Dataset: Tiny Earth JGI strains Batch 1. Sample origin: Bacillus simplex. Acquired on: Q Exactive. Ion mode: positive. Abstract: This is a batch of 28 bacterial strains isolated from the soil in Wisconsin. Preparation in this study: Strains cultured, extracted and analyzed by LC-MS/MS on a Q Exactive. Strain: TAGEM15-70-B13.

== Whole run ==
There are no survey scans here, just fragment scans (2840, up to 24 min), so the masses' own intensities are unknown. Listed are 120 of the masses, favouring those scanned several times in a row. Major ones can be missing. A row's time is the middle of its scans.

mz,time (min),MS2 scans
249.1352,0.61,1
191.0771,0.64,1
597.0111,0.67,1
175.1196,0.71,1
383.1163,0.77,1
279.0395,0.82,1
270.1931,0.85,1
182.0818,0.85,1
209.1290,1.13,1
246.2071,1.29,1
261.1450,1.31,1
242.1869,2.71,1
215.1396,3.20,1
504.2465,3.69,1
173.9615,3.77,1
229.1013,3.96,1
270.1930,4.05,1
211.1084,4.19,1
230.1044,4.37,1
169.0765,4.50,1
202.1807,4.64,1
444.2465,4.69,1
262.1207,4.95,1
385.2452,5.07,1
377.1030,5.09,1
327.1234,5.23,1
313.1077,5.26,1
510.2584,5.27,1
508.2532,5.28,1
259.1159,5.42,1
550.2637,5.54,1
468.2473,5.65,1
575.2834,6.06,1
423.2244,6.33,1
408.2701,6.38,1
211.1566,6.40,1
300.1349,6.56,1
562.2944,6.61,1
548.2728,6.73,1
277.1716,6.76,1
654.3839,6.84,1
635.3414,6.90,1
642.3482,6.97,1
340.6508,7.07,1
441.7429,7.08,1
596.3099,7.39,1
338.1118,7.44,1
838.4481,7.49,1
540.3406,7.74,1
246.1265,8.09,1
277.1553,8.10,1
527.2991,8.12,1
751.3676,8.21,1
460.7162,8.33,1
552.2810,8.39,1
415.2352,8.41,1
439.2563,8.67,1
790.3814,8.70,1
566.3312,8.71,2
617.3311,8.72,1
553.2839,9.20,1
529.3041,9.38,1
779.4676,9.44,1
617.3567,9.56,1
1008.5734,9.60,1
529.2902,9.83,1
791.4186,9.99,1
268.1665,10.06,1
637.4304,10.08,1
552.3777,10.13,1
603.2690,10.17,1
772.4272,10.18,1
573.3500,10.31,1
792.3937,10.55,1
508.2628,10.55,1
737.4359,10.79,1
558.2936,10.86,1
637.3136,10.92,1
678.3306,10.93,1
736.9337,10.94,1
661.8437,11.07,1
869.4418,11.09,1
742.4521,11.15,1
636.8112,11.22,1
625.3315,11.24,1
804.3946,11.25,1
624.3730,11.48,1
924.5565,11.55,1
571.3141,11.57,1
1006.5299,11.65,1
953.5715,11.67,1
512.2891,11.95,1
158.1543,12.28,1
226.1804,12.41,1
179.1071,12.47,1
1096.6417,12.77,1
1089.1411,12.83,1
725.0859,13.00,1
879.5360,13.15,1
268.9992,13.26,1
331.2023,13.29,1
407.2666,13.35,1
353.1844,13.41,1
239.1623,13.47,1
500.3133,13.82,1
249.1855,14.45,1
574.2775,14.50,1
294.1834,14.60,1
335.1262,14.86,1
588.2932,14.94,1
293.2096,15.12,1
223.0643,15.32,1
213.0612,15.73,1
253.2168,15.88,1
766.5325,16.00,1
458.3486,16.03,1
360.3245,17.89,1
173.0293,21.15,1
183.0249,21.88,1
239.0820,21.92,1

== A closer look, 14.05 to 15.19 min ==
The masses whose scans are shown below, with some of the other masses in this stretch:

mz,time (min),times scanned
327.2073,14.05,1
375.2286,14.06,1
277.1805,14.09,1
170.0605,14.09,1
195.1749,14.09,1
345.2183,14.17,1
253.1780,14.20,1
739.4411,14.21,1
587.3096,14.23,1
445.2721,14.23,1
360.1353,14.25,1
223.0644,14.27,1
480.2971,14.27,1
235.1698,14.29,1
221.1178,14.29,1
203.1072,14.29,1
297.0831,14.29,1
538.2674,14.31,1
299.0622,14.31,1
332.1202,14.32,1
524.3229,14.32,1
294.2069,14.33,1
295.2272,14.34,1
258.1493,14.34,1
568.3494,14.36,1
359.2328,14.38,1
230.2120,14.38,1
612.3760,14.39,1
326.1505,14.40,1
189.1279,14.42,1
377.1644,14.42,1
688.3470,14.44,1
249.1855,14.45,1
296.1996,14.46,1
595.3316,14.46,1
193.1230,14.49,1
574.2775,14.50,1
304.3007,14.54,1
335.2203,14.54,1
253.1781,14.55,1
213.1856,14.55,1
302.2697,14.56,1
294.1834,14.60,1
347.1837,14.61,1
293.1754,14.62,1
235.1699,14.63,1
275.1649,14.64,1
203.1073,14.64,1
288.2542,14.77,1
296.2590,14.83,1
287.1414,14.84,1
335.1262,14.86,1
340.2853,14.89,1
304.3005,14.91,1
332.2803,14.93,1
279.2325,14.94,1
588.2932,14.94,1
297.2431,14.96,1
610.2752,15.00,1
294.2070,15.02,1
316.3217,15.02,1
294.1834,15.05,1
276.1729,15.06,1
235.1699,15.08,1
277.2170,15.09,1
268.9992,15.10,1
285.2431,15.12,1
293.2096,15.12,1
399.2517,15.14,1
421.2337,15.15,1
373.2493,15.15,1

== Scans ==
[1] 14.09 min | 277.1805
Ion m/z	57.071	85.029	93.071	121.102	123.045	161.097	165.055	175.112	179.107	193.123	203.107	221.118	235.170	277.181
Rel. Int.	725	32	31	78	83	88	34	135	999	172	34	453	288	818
The ion is C17H25O3+.
Fragment ions: 57.071 = C4H9+; 121.102 = C9H13+ (C8H12O3 lost); 123.045 = C7H7O2+ (C10H18O lost); 161.097 = C11H13O+ (C6H12O2 lost); 175.112 = C12H15O+ (C5H10O2 lost); 179.107 = C11H15O2+ (C6H10O lost); 193.123 = C12H17O2+ (C5H8O lost); 221.118 = C13H17O3+ (C4H8 lost); 235.170 = C15H23O2+ (C2H2O lost); 277.181 = C17H25O3+ (precursor)

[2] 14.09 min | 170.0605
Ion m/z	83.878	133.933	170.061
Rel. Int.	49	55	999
Best ion formula, uncertain: C11H8NO+. Possibly formed in the source.

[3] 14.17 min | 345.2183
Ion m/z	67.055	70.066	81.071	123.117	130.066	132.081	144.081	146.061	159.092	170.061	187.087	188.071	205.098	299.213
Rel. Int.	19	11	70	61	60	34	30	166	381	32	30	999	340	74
Ion C20H29N2O3+, likely [M+H]+ of C20H28N2O3; structure open. Likely class: Carboxylic acids and derivatives.
Fragment ions: 81.071 = C6H9+; 123.117 = C9H15+; 130.066 = C9H8N+; 146.061 = C9H8NO+ (C11H21NO2 lost); 159.092 = C10H11N2+ (C10H18O3 lost); 188.071 = C11H10NO2+ (C9H19NO lost); 205.098 = C11H13N2O2+ (C9H16O lost); 299.213 = C19H27N2O+ (CH2O2 lost)
Ranked candidates for C20H28N2O3 [M+H]+: 3-(1H-indol-3-yl)-2-(nonanoylamino)propanoic acid, CCCCCCCCC(=O)NC(Cc1c[nH]c2ccccc12)C(=O)O (in silico) (0.08); CC(C)CCCCCC(=O)NC(Cc1c[nH]c2ccccc12)C(=O)O (in silico) (0.04); something else (0.88)

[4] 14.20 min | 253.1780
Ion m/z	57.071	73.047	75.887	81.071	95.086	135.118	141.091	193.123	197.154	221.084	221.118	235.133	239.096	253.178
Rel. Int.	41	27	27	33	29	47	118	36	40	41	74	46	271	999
No confident formula. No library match.

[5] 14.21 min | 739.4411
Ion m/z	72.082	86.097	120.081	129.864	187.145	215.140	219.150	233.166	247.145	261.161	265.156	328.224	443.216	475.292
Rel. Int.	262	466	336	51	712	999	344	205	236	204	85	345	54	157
Low-mass fragments fit 120.081 C8H10N+, 86.097 C5H12N+. Possible markers: 120.081 (phenylalanine immonium), 86.097 (leucine or isoleucine immonium). No confident formula. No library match.

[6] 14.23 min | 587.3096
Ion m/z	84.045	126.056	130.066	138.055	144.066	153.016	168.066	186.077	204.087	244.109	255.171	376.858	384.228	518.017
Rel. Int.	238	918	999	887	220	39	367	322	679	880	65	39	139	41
Best ion formula, uncertain: C30H43N4O8+.
Fragment ions: 84.045 = C4H6NO+; 126.056 = C6H8NO2+; 130.066 = C9H8N+; 138.055 = C7H8NO2+; 144.066 = C6H10NO3+; 168.066 = C8H10NO3+; 186.077 = C8H12NO4+; 204.087 = C8H14NO5+; 244.109 = C13H14N3O2+; 255.171 = C13H23N2O3+; 384.228 = C22H30N3O3+

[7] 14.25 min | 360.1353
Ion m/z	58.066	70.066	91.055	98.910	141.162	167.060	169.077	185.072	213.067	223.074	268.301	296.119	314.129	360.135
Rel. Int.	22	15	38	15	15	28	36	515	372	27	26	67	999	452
[M+H]+ of C21H17N3O3, probably O=C(NC(Cc1ccccc1)C(=O)O)c1nccc2c1[nH]c1ccccc12. Likely class: Carboxylic acids and derivatives.
Fragment ions: 185.072 = C11H9N2O+ (C10H9NO2 lost); 213.067 = C12H9N2O2+ (C9H9NO lost); 296.119 = C20H14N3+ (CH2O2 + H2O lost); 314.129 = C20H16N3O+ (CH2O2 lost); 360.135 = C21H18N3O3+ (precursor)
Ranked candidates for C21H17N3O3 [M+H]+: O=C(NC(Cc1ccccc1)C(=O)O)c1nccc2c1[nH]c1ccccc12 (0.74); something else (0.26)

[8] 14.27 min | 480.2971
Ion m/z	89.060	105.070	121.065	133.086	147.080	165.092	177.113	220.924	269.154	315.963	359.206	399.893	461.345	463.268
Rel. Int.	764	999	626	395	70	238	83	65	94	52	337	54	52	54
Ion C26H42NO7+, likely [M+NH4]+ of C26H38O7; structure open.
Fragment ions: 105.070 = C8H9+; 121.065 = C8H9O+; 147.080 = C10H11O+; 165.092 = C10H13O2+

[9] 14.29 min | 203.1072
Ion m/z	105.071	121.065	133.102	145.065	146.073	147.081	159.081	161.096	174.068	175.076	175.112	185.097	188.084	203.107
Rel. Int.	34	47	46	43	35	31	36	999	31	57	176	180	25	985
The ion is C13H15O2+.
Fragment ions: 121.065 = C8H9O+ (C5H6O lost); 133.102 = C10H13+ (C3H2O2 lost); 145.065 = C10H9O+ (C3H6O lost); 161.096 = C11H13O+ (C2H2O lost); 175.076 = C11H11O2+ (C2H4 lost); 175.112 = C12H15O+ (CO lost); 185.097 = C13H13O+ (H2O lost); 203.107 = C13H15O2+ (precursor)

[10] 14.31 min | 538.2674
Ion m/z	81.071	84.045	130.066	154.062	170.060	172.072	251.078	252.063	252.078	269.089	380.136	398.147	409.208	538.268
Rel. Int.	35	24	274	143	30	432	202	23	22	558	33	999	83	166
Low-mass fragments fit 172.072 C6H10N3O3+, 154.062 C6H8N3O2+, 130.066 C9H8N+. Possible markers: 130.066 (indole methylene). Ranked ion formulas (unconfirmed): C28H36N5O6+, score 0.16. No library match.

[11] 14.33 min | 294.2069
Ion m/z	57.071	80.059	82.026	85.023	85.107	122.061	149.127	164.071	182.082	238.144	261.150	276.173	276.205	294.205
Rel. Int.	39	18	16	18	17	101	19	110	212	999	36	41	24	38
Ion C17H28NO3+, likely [M+H]+ of C17H27NO3; structure open.
Fragment ions: 122.061 = C7H8NO+ (C10H20O2 lost); 164.071 = C9H10NO2+ (C8H18O lost); 182.082 = C9H12NO3+ (C8H16 lost); 238.144 = C13H20NO3+ (C4H8 lost); 294.205 = C17H28NO3+ (precursor)

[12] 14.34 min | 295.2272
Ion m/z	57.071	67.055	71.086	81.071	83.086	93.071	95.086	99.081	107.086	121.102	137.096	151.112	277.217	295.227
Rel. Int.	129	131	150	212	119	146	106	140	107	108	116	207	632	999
Ion C18H31O3+, likely [M+H]+ of C18H30O3; structure open.
Fragment ions: 57.071 = C4H9+; 67.055 = C5H7+; 71.086 = C5H11+; 81.071 = C6H9+; 83.086 = C6H11+; 93.071 = C7H9+; 95.086 = C7H11+; 99.081 = C6H11O+ (C12H20O2 lost); 107.086 = C8H11+ (C10H20O3 lost); 121.102 = C9H13+ (C9H18O3 lost); 137.096 = C9H13O+ (C9H18O2 lost); 151.112 = C10H15O+ (C8H16O2 lost); 277.217 = C18H29O2+ (H2O lost); 295.227 = C18H31O3+ (precursor)

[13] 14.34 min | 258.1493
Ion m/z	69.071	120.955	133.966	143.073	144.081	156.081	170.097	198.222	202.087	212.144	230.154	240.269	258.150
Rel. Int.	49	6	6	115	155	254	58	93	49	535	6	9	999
Ion C16H20NO2+, likely [M+H]+ of C16H19NO2; structure open.
Fragment ions: 69.071 = C5H9+ (C11H11NO2 lost); 143.073 = C10H9N+•; 144.081 = C10H10N+ (C6H10O2 lost); 156.081 = C11H10N+ (C5H10O2 lost); 170.097 = C12H12N+ (C4H8O2 lost); 202.087 = C12H12NO2+ (C4H8 lost); 212.144 = C15H18N+ (CH2O2 lost); 258.150 = C16H20NO2+ (precursor)
Ranked candidates for C16H19NO2 [M+H]+: 4-methyl-2-(naphthalen-2-ylamino)pentanoic acid, CC(C)CC(Nc1ccc2ccccc2c1)C(=O)O (0.16); something else (0.84)

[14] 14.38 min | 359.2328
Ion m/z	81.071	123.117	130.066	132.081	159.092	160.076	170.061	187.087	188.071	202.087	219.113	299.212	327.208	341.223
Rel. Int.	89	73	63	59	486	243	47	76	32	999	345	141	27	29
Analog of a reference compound (CCCCCCCCC(=O)NC(Cc1c[nH]c2ccccc12)C(=O)O); mass difference +14.0157, +CH2. So [M+H]+ of C21H30N2O3. Most simply one more CH2 (methylated form or homolog), position undetermined.
Fragment ions: 81.071 = C6H9+; 123.117 = C9H15+; 130.066 = C9H8N+; 132.081 = C9H10N+; 159.092 = C10H11N2+; 160.076 = C10H10NO+ (C11H21NO2 lost); 170.061 = C11H8NO+ (C10H23NO2 lost); 187.087 = C11H11N2O+ (C10H20O2 lost); 188.071 = C11H10NO2+ (C10H21NO lost); 202.087 = C12H12NO2+ (C9H19NO lost); 219.113 = C12H15N2O2+ (C9H16O lost); 299.212 = C19H27N2O+ (C2H4O2 lost)

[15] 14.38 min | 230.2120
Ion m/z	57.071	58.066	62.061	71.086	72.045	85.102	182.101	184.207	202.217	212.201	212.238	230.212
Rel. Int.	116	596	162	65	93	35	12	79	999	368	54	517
Ion C13H28NO2+, likely [M+H]+ of C13H27NO2; structure open.
Fragment ions: 57.071 = C4H9+ (C9H19NO2 lost); 58.066 = C3H8N+ (C10H20O2 lost); 62.061 = C2H8NO+ (C11H20O lost); 71.086 = C5H11+ (C8H17NO2 lost); 72.045 = C3H6NO+ (C10H22O lost); 184.207 = C12H26N+ (CH2O2 lost); 202.217 = C12H28NO+ (CO lost); 212.201 = C13H26NO+ (H2O lost); 230.212 = C13H28NO2+ (precursor)

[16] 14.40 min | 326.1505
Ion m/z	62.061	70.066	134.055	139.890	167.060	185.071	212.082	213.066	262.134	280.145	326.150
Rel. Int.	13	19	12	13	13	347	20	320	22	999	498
Ion C18H20N3O3+, likely [M+H]+ of C18H19N3O3; structure open.
Fragment ions: 185.071 = C11H9N2O+ (C7H11NO2 lost); 213.066 = C12H9N2O2+ (C6H11NO lost); 280.145 = C17H18N3O+ (CH2O2 lost); 326.150 = C18H20N3O3+ (precursor)
Ranked candidates for C18H19N3O3 [M+H]+: CCC(C)C(NC(=O)c1cc2c(cn1)[nH]c1ccccc12)C(=O)O (0.05); CC(C)CC(NC(=O)c1nccc2c1[nH]c1ccccc12)C(=O)O (in silico) (0.04); CC(C)CC(NC(=O)c1cc2c(cn1)[nH]c1ccccc12)C(=O)O (0.03); something else (0.88)

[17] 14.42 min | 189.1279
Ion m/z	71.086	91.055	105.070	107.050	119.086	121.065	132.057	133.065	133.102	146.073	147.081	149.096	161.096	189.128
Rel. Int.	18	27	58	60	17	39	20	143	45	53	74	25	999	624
The ion is C13H17O+.
Fragment ions: 105.070 = C8H9+ (C5H8O lost); 107.050 = C7H7O+ (C6H10 lost); 133.065 = C9H9O+ (C4H8 lost); 133.102 = C10H13+ (C3H4O lost); 147.081 = C10H11O+ (C3H6 lost); 161.096 = C11H13O+ (C2H4 lost); 189.128 = C13H17O+ (precursor)

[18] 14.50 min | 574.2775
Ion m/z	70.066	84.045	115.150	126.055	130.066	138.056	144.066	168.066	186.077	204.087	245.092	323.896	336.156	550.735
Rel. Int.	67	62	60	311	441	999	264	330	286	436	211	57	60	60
Ion C29H40N3O9+, likely [M+H]+ of C29H39N3O9; structure open.
Fragment ions: 70.066 = C4H8N+; 84.045 = C4H6NO+; 126.055 = C6H8NO2+; 130.066 = C9H8N+; 138.056 = C7H8NO2+; 144.066 = C6H10NO3+; 168.066 = C8H10NO3+; 186.077 = C8H12NO4+; 204.087 = C8H14NO5+; 245.092 = C13H13N2O3+; 336.156 = C16H22N3O5+

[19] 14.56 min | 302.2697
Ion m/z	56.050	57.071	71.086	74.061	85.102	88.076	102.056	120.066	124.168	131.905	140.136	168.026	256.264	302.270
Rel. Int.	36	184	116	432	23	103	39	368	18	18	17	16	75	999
Ion C17H36NO3+, likely [M+H]+ of C17H35NO3; structure open.
Fragment ions: 56.050 = C3H6N+; 57.071 = C4H9+; 71.086 = C5H11+; 74.061 = C3H8NO+; 85.102 = C6H13+; 88.076 = C4H10NO+; 102.056 = C4H8NO2+; 120.066 = C4H10NO3+ (C13H26 lost); 256.264 = C16H34NO+ (CH2O2 lost); 302.270 = C17H36NO3+ (precursor)

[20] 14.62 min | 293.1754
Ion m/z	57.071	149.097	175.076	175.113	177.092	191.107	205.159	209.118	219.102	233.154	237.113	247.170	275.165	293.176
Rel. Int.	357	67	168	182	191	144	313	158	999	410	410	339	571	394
The ion is C17H25O4+.
Fragment ions: 57.071 = C4H9+; 149.097 = C10H13O+ (C7H12O3 lost); 175.076 = C11H11O2+ (C6H14O2 lost); 175.113 = C12H15O+ (C5H10O3 lost); 177.092 = C11H13O2+ (C6H12O2 lost); 191.107 = C12H15O2+ (C5H10O2 lost); 205.159 = C14H21O+ (C3H4O3 lost); 209.118 = C12H17O3+ (C5H8O lost); 219.102 = C13H15O3+ (C4H10O lost); 233.154 = C15H21O2+ (C2H4O2 lost); 237.113 = C13H17O4+ (C4H8 lost); 247.170 = C16H23O2+ (CH2O2 lost); 275.165 = C17H23O3+ (H2O lost); 293.176 = C17H25O4+ (precursor)

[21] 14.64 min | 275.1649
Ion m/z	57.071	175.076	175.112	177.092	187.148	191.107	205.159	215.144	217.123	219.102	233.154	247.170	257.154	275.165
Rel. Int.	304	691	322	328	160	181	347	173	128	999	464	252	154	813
The ion is C17H23O3+.
Fragment ions: 57.071 = C4H9+; 175.076 = C11H11O2+ (C6H12O lost); 175.112 = C12H15O+ (C5H8O2 lost); 177.092 = C11H13O2+ (C6H10O lost); 187.148 = C14H19+ (C3H4O3 lost); 191.107 = C12H15O2+ (C5H8O lost); 205.159 = C14H21O+ (C3H2O2 lost); 215.144 = C15H19O+ (C2H4O2 lost); 217.123 = C14H17O2+ (C3H6O lost); 219.102 = C13H15O3+ (C4H8 lost); 233.154 = C15H21O2+ (C2H2O lost); 247.170 = C16H23O2+ (CO lost); 257.154 = C17H21O2+ (H2O lost); 275.165 = C17H23O3+ (precursor)

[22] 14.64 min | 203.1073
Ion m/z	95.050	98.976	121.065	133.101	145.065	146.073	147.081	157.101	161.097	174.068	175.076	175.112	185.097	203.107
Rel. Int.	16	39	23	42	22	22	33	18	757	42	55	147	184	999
The ion is C13H15O2+.
Fragment ions: 133.101 = C10H13+ (C3H2O2 lost); 147.081 = C10H11O+ (C3H4O lost); 161.097 = C11H13O+ (C2H2O lost); 175.076 = C11H11O2+ (C2H4 lost); 175.112 = C12H15O+ (CO lost); 185.097 = C13H13O+ (H2O lost); 203.107 = C13H15O2+ (precursor)

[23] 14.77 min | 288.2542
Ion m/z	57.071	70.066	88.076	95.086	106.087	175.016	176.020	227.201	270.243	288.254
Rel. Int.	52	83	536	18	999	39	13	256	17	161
Neutral formula C16H33NO3 ([M+H]+); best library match Lauryl diethanolamide, SMILES C(CCCCCCC)CCCC(=O)N(CCO)CCO. The spectrum does not place double bonds or branches.
Fragment ions: 57.071 = C4H9+; 70.066 = C4H8N+; 88.076 = C4H10NO+; 95.086 = C7H11+; 106.087 = C4H12NO2+ (C12H22O lost); 227.201 = C14H27O2+ (C2H7NO lost); 270.243 = C16H32NO2+ (H2O lost); 288.254 = C16H34NO3+ (precursor)

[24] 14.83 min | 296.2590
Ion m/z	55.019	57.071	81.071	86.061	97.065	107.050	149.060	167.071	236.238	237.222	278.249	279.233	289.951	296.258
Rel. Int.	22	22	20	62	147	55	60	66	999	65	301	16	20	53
The ion is C18H34NO2+.
Fragment ions: 86.061 = C4H8NO+; 97.065 = C6H9O+ (C12H25NO lost); 107.050 = C7H7O+; 236.238 = C16H30N+ (C2H4O2 lost); 237.222 = C16H29O+ (C2H5NO lost); 278.249 = C18H32NO+ (H2O lost); 296.258 = C18H34NO2+ (precursor)

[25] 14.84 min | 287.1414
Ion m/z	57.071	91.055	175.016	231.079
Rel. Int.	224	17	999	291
Ion C14H24O4P+, likely [M+H]+ of C14H23O4P; structure open.
Fragment ions: 57.071 = C4H9+; 175.016 = C6H8O4P+ (C8H16 lost); 231.079 = C10H16O4P+ (C4H8 lost)

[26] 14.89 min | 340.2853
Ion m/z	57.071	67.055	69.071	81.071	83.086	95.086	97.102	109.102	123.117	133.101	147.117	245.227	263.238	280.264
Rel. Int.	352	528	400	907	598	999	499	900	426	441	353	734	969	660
The ion is C20H38NO3+.
Fragment ions: 57.071 = C4H9+; 67.055 = C5H7+; 69.071 = C5H9+; 81.071 = C6H9+; 83.086 = C6H11+; 95.086 = C7H11+; 97.102 = C7H13+; 109.102 = C8H13+; 123.117 = C9H15+; 133.101 = C10H13+; 147.117 = C11H15+; 245.227 = C18H29+; 263.238 = C18H31O+ (C2H7NO2 lost); 280.264 = C18H34NO+ (C2H4O2 lost)

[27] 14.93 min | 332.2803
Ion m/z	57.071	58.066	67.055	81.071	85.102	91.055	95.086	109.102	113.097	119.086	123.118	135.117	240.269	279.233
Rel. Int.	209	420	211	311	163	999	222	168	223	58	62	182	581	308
The ion is C18H38NO4+.
Fragment ions: 57.071 = C4H9+; 67.055 = C5H7+; 81.071 = C6H9+; 85.102 = C6H13+; 91.055 = C7H7+; 95.086 = C7H11+; 109.102 = C8H13+; 113.097 = C7H13O+; 119.086 = C9H11+; 123.118 = C9H15+; 135.117 = C10H15+; 240.269 = C16H34N+ (C2H4O4 lost); 279.233 = C18H31O2+ (2 H2O + NH3 lost)

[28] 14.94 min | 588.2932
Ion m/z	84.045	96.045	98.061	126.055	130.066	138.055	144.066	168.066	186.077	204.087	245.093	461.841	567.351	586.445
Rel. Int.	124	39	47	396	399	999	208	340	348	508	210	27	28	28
Best ion formula, uncertain: C30H42N3O9+.
Fragment ions: 84.045 = C4H6NO+; 98.061 = C5H8NO+; 126.055 = C6H8NO2+; 130.066 = C9H8N+; 138.055 = C7H8NO2+; 144.066 = C6H10NO3+; 168.066 = C8H10NO3+; 186.077 = C8H12NO4+; 204.087 = C8H14NO5+; 245.093 = C13H13N2O3+

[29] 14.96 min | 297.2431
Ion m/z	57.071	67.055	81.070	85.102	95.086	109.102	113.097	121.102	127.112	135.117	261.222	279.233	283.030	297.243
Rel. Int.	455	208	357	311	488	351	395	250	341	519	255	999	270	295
The ion is C18H33O3+.
Fragment ions: 57.071 = C4H9+; 67.055 = C5H7+; 81.070 = C6H9+; 85.102 = C6H13+; 95.086 = C7H11+; 109.102 = C8H13+ (C10H20O3 lost); 113.097 = C7H13O+ (C11H20O2 lost); 121.102 = C9H13+ (C9H20O3 lost); 127.112 = C8H15O+ (C10H18O2 lost); 135.117 = C10H15+ (C8H18O3 lost); 261.222 = C18H29O+ (2 H2O lost); 279.233 = C18H31O2+ (H2O lost); 297.243 = C18H33O3+ (precursor)

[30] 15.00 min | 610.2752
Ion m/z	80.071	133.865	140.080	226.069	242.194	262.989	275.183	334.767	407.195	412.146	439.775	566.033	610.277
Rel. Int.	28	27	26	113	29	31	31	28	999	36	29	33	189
Best ion formula, uncertain: C30H41N3NaO9+. This ion alone may not settle the call.
Fragment ions: 226.069 = C8H13NNaO5+; 407.195 = C22H28N2NaO4+; 610.277 = C30H41N3NaO9+ (precursor)

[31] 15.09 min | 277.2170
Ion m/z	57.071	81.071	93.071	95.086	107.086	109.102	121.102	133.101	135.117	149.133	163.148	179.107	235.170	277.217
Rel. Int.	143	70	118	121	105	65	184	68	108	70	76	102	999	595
The ion is C18H29O2+.
Fragment ions: 57.071 = C4H9+; 81.071 = C6H9+ (C12H20O2 lost); 93.071 = C7H9+ (C11H20O2 lost); 95.086 = C7H11+ (C11H18O2 lost); 107.086 = C8H11+ (C10H18O2 lost); 109.102 = C8H13+ (C10H16O2 lost); 121.102 = C9H13+ (C9H16O2 lost); 133.101 = C10H13+ (C8H16O2 lost); 135.117 = C10H15+ (C8H14O2 lost); 149.133 = C11H17+ (C7H12O2 lost); 163.148 = C12H19+ (C6H10O2 lost); 179.107 = C11H15O2+ (C7H14 lost); 235.170 = C15H23O2+ (C3H6 lost); 277.217 = C18H29O2+ (precursor)

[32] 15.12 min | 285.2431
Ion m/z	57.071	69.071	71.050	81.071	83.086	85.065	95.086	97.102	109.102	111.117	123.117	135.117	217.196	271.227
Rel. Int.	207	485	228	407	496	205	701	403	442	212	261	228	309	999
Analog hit: Methyl 12-hydroxyoctadecanoate | CCCCCCC(O)CCCCCCCCCCC(=O)OC | [M+H]+ | delta -30.0470 | -C2H6. That gives C17H32O3 ([M+H]+). The scaffold is a hypothesis.
Fragment ions: 57.071 = C4H9+; 69.071 = C5H9+; 71.050 = C4H7O+; 81.071 = C6H9+; 83.086 = C6H11+; 85.065 = C5H9O+; 95.086 = C7H11+ (C10H22O3 lost); 97.102 = C7H13+ (C10H20O3 lost); 109.102 = C8H13+ (C9H20O3 lost); 111.117 = C8H15+ (C9H18O3 lost); 123.117 = C9H15+ (C8H18O3 lost); 135.117 = C10H15+; 217.196 = C16H25+

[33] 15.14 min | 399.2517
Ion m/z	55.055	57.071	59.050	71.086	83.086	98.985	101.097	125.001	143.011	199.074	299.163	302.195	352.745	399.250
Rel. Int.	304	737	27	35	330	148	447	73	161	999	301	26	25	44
[M+H]+ of C18H39O7P: Tri(butoxyethyl)phosphate, CCCCOCCOP(=O)(OCCOCCCC)OCCOCCCC. Likely class: Organic phosphoric acids and derivatives.
Fragment ions: 55.055 = C4H7+; 57.071 = C4H9+ (*CCCC); 83.086 = C6H11+; 98.985 = H4O4P+; 101.097 = C6H13O+ (*CCOCCCC); 125.001 = C2H6O4P+; 143.011 = C2H8O5P+; 199.074 = C6H16O5P+; 299.163 = C12H28O6P+ (*OP(=O)(OCCOCCCC)OCCOCCCC); 399.250 = C18H40O7P+ (precursor)
Ranked candidates for C18H39O7P [M+H]+: Tri(butoxyethyl)phosphate, CCCCOCCOP(=O)(OCCOCCCC)OCCOCCCC (0.97); something else (0.03)

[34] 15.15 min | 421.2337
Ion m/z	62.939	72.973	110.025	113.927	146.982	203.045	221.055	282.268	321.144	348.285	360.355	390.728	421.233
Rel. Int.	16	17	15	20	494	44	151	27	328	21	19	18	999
Appears at about the same time as scan 33, and together they fit one molecule, C18H39O7P, as [M+H]+ there and [M+Na]+ here. That would make the ion C18H39NaO7P+.
Fragment ions: 146.982 = C2H5NaO4P+; 203.045 = C6H13NaO4P+; 221.055 = C6H15NaO5P+; 321.144 = C12H27NaO6P+ (C6H12O lost); 421.233 = C18H39NaO7P+ (precursor)
Ranked candidates for C18H39O7P [M+Na]+: Tri(butoxyethyl)phosphate, CCCCOCCOP(=O)(OCCOCCCC)OCCOCCCC (0.17); something else (0.83)

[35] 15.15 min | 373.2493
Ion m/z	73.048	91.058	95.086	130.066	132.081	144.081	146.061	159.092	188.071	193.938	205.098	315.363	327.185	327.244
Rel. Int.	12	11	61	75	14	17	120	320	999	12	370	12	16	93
Ion C22H33N2O3+, likely [M+H]+ of C22H32N2O3; structure open. Likely class: Carboxylic acids and derivatives.
Fragment ions: 95.086 = C7H11+; 130.066 = C9H8N+; 146.061 = C9H8NO+; 159.092 = C10H11N2+; 188.071 = C11H10NO2+ (C11H23NO lost); 205.098 = C11H13N2O2+ (C11H20O lost); 327.244 = C21H31N2O+ (CH2O2 lost)
Ranked candidates for C22H32N2O3 [M+H]+: Trp-C11:0, CCCCCCCCCCC(=O)NC(Cc1c[nH]c2ccccc12)C(=O)O (in silico) (0.11); something else (0.89)

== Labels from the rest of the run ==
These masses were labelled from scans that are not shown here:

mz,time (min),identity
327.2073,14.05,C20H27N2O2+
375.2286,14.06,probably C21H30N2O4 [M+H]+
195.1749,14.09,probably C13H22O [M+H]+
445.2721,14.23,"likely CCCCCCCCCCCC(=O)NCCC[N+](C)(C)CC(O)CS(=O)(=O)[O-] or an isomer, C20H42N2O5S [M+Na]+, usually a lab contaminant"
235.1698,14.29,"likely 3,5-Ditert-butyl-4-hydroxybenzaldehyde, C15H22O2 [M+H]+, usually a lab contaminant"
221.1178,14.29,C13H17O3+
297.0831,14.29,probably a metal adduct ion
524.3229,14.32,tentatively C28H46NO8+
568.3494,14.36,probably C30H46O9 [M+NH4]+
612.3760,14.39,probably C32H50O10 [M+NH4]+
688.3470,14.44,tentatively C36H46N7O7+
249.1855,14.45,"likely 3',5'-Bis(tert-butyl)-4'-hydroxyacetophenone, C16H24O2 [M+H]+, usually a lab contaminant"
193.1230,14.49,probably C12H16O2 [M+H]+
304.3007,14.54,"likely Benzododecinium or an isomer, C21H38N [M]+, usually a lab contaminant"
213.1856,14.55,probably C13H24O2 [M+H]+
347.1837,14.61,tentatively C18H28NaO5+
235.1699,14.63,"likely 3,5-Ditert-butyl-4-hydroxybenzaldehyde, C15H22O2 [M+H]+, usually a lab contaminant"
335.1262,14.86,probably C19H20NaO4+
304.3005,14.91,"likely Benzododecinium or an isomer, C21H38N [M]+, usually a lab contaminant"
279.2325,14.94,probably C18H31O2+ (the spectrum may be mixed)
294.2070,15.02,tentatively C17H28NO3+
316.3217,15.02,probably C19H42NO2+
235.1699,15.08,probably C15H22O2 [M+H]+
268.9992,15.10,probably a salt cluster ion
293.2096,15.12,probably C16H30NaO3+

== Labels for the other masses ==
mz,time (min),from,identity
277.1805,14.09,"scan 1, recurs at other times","C17H25O3+ (perhaps background, or a peak's tail)"
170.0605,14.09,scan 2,tentatively C11H8NO+
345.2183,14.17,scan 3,probably C20H28N2O3 [M+H]+
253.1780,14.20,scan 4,no label
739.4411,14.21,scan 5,no label
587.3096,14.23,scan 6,tentatively C30H43N4O8+
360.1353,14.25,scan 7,"likely O=C(NC(Cc1ccccc1)C(=O)O)c1nccc2c1[nH]c1ccccc12, C21H17N3O3 [M+H]+"
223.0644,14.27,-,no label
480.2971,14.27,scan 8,probably C26H38O7 [M+NH4]+
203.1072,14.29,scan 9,C13H15O2+
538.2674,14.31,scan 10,no label
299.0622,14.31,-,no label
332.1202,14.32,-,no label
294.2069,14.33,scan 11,probably C17H27NO3 [M+H]+
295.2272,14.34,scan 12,probably C18H30O3 [M+H]+
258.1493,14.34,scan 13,probably C16H19NO2 [M+H]+
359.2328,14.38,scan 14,probably C21H30N2O3 [M+H]+
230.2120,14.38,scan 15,probably C13H27NO2 [M+H]+
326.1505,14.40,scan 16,probably C18H19N3O3 [M+H]+
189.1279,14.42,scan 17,C13H17O+
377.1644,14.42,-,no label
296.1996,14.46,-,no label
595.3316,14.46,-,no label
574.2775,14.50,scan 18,probably C29H39N3O9 [M+H]+
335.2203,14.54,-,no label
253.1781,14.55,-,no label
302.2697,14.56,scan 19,probably C17H35NO3 [M+H]+
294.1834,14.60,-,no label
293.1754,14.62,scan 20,C17H25O4+
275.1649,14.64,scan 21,C17H23O3+
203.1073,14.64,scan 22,C13H15O2+
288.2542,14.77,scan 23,"putatively Lauryl diethanolamide or an isomer, C16H33NO3 [M+H]+, usually a lab contaminant"
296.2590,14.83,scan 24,C18H34NO2+
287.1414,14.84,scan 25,probably C14H23O4P [M+H]+
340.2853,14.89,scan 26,C20H38NO3+
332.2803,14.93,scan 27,C18H38NO4+
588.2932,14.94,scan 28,tentatively C30H42N3O9+
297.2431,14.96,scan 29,C18H33O3+
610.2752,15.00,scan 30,tentatively C30H41N3NaO9+
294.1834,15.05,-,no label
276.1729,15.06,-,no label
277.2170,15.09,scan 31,C18H29O2+
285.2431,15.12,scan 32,probably C17H32O3 [M+H]+
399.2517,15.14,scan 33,"Tri(butoxyethyl)phosphate, C18H39O7P [M+H]+, usually a lab contaminant"
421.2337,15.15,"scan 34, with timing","probably [M+Na]+ of the molecule that gives 399.2517 (Tri(butoxyethyl)phosphate), usually a lab contaminant"
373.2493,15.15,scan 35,probably C22H32N2O3 [M+H]+

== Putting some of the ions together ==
- At 15.14 min, 2 masses probably come from one molecule, Tri(butoxyethyl)phosphate (C18H39O7P), usually a lab contaminant: 399.2517 [M+H]+ and 421.2337 [M+Na]+.